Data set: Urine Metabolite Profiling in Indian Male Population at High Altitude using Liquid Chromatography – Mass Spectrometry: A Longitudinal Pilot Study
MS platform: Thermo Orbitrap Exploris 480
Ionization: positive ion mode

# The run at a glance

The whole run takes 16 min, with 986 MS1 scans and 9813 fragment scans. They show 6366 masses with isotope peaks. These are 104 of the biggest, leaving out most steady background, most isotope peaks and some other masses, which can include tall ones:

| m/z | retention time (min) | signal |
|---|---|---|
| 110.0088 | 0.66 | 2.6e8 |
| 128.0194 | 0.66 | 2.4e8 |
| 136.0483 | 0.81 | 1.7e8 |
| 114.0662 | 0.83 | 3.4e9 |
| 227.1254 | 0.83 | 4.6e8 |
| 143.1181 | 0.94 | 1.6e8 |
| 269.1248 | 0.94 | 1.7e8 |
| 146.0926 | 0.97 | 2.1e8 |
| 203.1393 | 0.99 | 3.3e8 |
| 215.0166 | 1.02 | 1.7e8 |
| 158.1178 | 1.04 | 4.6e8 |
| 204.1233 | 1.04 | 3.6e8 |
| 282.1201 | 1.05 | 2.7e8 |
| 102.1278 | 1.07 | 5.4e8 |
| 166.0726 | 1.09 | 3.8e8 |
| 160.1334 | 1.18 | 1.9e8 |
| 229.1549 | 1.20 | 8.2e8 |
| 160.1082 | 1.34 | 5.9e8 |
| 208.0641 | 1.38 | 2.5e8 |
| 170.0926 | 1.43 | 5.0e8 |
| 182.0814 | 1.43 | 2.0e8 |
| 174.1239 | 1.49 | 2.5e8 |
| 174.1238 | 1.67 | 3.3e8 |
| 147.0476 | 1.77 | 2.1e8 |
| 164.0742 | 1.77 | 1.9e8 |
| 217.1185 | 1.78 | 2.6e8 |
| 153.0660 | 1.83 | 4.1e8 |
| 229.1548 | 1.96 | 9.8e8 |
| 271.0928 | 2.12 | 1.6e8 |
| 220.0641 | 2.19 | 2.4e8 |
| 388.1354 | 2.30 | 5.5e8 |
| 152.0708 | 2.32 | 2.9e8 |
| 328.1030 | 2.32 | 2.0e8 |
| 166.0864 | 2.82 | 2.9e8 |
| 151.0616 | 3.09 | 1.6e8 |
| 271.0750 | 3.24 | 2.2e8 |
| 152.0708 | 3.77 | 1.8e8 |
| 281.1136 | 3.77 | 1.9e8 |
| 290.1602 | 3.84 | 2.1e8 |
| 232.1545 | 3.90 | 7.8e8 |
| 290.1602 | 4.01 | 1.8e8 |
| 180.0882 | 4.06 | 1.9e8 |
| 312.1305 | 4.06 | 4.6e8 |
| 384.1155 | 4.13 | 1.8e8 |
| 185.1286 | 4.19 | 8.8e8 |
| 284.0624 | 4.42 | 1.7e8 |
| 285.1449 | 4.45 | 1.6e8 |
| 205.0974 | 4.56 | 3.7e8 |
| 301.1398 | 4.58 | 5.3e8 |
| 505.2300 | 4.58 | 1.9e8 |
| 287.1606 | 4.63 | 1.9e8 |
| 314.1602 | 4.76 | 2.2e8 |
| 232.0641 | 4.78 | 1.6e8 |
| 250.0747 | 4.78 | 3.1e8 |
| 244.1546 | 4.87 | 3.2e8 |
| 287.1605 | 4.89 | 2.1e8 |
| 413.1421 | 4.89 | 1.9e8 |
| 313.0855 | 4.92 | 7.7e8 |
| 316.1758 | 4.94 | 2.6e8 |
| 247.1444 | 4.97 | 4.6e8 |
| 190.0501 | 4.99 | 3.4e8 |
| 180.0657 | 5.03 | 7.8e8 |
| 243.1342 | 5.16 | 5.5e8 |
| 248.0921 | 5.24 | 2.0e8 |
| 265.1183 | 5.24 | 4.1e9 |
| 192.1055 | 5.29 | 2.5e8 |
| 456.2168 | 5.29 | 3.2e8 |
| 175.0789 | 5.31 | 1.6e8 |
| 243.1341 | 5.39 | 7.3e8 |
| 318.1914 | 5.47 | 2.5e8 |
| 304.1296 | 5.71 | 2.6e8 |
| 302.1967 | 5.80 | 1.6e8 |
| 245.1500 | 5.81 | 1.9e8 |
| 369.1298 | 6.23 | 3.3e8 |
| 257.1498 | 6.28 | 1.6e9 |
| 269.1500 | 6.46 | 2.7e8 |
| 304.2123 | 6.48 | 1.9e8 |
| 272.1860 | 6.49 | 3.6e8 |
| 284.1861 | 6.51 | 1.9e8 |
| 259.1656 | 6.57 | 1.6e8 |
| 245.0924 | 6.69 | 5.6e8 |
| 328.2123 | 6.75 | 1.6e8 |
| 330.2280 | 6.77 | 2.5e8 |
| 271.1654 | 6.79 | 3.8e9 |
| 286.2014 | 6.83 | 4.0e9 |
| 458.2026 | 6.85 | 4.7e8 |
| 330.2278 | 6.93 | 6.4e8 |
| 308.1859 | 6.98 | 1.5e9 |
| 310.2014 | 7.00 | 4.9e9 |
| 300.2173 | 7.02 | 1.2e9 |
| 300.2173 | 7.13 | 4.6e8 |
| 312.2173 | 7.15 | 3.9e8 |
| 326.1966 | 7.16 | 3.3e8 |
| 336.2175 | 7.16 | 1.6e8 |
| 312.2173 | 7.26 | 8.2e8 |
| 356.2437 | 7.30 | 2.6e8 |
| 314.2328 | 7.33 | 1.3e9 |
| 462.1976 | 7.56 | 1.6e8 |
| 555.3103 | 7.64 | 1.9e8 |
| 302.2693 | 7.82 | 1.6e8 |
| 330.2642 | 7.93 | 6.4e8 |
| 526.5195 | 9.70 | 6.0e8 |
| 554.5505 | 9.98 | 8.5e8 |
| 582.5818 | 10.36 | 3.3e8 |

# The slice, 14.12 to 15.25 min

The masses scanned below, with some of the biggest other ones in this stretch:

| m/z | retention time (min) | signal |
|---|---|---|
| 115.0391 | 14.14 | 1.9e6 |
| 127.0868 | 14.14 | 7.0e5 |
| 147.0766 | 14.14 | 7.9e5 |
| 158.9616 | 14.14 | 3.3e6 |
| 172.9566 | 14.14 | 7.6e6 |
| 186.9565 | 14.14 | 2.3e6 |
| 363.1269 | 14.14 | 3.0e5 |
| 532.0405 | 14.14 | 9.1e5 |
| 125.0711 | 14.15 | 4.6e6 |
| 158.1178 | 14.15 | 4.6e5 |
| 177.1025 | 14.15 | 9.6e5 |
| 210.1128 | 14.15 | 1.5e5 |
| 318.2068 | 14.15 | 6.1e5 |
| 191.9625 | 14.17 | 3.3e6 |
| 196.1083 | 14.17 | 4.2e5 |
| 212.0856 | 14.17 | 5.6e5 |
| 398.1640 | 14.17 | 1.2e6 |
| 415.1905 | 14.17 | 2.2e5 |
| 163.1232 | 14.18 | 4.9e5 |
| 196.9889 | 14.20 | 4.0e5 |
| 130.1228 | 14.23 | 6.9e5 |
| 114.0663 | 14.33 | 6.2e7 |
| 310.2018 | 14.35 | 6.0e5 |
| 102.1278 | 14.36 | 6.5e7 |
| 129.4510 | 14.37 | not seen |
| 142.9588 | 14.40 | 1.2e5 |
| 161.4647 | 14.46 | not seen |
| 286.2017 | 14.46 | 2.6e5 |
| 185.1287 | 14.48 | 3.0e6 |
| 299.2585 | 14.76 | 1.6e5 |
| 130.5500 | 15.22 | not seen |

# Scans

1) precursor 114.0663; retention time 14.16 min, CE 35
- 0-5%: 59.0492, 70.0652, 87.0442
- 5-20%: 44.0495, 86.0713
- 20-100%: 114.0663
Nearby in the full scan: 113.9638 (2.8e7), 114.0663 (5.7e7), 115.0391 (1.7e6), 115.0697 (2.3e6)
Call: Likely formula C4H7N3O ([M+H]+, ion C4H8N3O+).
Fragment ions: m/z 44.0495 C2H6N+ (loss of C2H2N2O) | m/z 59.0492 C3H7O+ (loss of CHN3) | m/z 86.0713 C3H8N3+ (loss of CO) | m/z 114.0663 precursor

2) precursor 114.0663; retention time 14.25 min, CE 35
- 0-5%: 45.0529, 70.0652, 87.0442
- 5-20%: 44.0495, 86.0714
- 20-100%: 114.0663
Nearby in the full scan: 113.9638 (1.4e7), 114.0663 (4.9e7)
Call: Likely formula C4H7N3O ([M+H]+, ion C4H8N3O+).
Ranked candidates for C4H7N3O [M+H]+: 0.14 Creatinine, Cn1cc(O)nc1N | 0.86 something else
Fragment ions: m/z 44.0495 C2H6N+ (loss of C2H2N2O) | m/z 86.0714 C3H8N3+ (loss of CO) | m/z 114.0663 precursor

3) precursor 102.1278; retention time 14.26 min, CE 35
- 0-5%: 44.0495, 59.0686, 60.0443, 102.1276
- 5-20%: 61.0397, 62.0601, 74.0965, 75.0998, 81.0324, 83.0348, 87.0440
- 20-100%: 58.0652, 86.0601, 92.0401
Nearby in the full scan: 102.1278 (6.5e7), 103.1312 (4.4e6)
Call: Likely formula C6H15N ([M+H]+, ion C6H16N+). Some main peaks are unassigned, so the spectrum may be mixed.

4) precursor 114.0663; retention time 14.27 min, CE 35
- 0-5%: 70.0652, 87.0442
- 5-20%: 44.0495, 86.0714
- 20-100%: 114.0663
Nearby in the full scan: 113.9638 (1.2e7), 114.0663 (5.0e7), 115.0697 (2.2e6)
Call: Likely formula C4H7N3O ([M+H]+, ion C4H8N3O+).
Ranked candidates for C4H7N3O [M+H]+: 0.12 Creatinine, Cn1cc(O)nc1N | 0.88 something else
Fragment ions: m/z 44.0495 C2H6N+ (loss of C2H2N2O) | m/z 86.0714 C3H8N3+ (loss of CO) | m/z 114.0663 precursor

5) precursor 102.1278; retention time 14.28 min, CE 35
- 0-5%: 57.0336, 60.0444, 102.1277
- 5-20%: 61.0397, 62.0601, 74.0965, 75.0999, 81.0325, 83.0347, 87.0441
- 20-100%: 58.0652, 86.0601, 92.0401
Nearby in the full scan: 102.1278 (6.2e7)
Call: Likely formula C6H15N ([M+H]+, ion C6H16N+). Some main peaks are unassigned, so the spectrum may be mixed.

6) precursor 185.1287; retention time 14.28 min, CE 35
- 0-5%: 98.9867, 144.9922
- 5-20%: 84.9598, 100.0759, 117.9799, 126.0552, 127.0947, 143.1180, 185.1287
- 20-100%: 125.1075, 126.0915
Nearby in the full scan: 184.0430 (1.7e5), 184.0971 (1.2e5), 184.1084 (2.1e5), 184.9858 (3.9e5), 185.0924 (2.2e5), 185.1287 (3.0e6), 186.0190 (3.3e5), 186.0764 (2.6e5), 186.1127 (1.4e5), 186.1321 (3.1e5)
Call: Likely formula C9H16N2O2 ([M+H]+, ion C9H17N2O2+).
Ranked candidates for C9H16N2O2 [M+H]+: 0.27 N-[3-(2-oxopyrrolidin-1-yl)propyl]acetamide, CC(=O)NCCCN1CCCC1=O | 0.73 something else
Fragment ions: m/z 100.0759 C5H10NO+ (loss of C4H7NO) | m/z 125.1075 C7H13N2+ (loss of C2H4O2) | m/z 126.0552 C6H8NO2+ (loss of C3H9N) | m/z 126.0915 C7H12NO+ (loss of C2H5NO) | m/z 143.1180 C7H15N2O+ (loss of C2H2O) | m/z 185.1287 precursor

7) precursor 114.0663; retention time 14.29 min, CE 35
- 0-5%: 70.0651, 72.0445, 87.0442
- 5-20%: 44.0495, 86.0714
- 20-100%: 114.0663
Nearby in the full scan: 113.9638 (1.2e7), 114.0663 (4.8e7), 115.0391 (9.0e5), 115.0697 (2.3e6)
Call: Likely formula C4H7N3O ([M+H]+, ion C4H8N3O+).
Ranked candidates for C4H7N3O [M+H]+: 0.34 Creatinine, Cn1cc(O)nc1N | 0.66 something else
Fragment ions: m/z 44.0495 C2H6N+ (loss of C2H2N2O) | m/z 72.0445 C3H6NO+ (loss of CH2N2) | m/z 86.0714 C3H8N3+ (loss of CO) | m/z 114.0663 precursor

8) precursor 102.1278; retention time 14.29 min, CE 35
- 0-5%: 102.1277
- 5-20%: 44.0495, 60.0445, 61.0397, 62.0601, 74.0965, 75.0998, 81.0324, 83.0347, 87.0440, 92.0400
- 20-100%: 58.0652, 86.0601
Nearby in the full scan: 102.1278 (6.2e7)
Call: Likely formula C6H15N ([M+H]+, ion C6H16N+). Some main peaks are unassigned, so the spectrum may be mixed.

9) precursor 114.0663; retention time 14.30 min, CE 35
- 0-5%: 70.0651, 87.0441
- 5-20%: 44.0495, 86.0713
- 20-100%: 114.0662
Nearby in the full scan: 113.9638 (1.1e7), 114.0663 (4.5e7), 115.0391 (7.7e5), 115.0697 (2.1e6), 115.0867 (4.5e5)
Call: Likely formula C4H7N3O ([M+H]+, ion C4H8N3O+).
Ranked candidates for C4H7N3O [M+H]+: 0.33 Creatinine, Cn1cc(O)nc1N | 0.67 something else
Fragment ions: m/z 44.0495 C2H6N+ (loss of C2H2N2O) | m/z 86.0713 C3H8N3+ (loss of CO) | m/z 114.0662 precursor

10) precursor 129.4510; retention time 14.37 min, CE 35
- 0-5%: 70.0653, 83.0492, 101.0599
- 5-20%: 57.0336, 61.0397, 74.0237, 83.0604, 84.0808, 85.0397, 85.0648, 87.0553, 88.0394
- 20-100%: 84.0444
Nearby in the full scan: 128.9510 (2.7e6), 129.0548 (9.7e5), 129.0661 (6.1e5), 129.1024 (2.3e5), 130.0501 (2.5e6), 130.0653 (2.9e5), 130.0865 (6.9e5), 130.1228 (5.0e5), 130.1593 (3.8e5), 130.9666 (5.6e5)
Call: No confident match or formula.

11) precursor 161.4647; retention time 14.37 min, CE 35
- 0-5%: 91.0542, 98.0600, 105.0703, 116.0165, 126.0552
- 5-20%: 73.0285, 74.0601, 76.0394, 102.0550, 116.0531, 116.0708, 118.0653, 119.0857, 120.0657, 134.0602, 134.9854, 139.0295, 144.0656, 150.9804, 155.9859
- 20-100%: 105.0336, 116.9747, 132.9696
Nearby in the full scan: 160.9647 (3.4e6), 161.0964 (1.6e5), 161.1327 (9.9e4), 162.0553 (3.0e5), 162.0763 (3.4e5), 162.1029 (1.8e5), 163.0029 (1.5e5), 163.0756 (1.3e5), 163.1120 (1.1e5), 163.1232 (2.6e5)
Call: No confident match or formula.

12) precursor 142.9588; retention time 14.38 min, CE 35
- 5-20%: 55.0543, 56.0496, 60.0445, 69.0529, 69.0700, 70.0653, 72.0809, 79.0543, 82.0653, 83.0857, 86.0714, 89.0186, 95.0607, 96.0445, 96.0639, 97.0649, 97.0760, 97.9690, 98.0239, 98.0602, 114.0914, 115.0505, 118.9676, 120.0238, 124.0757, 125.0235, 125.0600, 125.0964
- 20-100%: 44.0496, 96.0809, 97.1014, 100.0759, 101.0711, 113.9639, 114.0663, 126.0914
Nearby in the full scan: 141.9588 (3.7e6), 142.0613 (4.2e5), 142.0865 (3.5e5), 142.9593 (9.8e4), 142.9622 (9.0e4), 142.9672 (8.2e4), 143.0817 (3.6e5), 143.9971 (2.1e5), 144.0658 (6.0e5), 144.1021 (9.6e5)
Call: Unassigned. The spectrum may be mixed.

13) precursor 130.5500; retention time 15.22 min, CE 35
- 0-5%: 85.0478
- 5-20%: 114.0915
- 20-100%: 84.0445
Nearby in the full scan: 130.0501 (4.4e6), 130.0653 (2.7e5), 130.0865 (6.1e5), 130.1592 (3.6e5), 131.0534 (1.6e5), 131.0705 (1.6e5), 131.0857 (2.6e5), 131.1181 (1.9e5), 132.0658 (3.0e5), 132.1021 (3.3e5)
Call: Unassigned.

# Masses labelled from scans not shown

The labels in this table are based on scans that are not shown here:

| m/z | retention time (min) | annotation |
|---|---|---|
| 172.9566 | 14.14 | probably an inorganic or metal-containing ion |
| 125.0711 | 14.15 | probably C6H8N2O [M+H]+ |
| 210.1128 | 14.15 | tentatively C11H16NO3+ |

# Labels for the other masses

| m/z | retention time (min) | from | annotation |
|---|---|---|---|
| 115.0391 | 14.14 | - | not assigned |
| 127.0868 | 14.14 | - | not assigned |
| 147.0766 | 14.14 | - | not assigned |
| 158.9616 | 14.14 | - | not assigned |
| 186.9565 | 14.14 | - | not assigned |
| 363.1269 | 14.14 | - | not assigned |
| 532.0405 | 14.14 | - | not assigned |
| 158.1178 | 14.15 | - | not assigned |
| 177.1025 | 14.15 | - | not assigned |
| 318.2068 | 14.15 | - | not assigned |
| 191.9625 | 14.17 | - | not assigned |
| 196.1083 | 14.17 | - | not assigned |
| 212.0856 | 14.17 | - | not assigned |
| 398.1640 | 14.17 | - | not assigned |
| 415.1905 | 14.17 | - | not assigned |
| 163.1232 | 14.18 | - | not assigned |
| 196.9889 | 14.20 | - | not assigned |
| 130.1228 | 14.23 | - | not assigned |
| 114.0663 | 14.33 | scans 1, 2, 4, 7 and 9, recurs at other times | probably C4H7N3O [M+H]+ (perhaps background, or a peak's tail) |
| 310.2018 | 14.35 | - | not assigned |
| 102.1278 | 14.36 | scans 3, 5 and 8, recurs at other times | probably C6H15N [M+H]+ (the spectrum may be mixed) (perhaps background, or a peak's tail) |
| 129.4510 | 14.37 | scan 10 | not assigned |
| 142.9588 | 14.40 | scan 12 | not assigned |
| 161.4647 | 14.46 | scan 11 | not assigned |
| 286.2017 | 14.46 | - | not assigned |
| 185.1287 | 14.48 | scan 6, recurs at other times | probably C9H16N2O2 [M+H]+ (perhaps background, or a peak's tail) |
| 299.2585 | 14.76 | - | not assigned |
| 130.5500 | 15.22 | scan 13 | not assigned |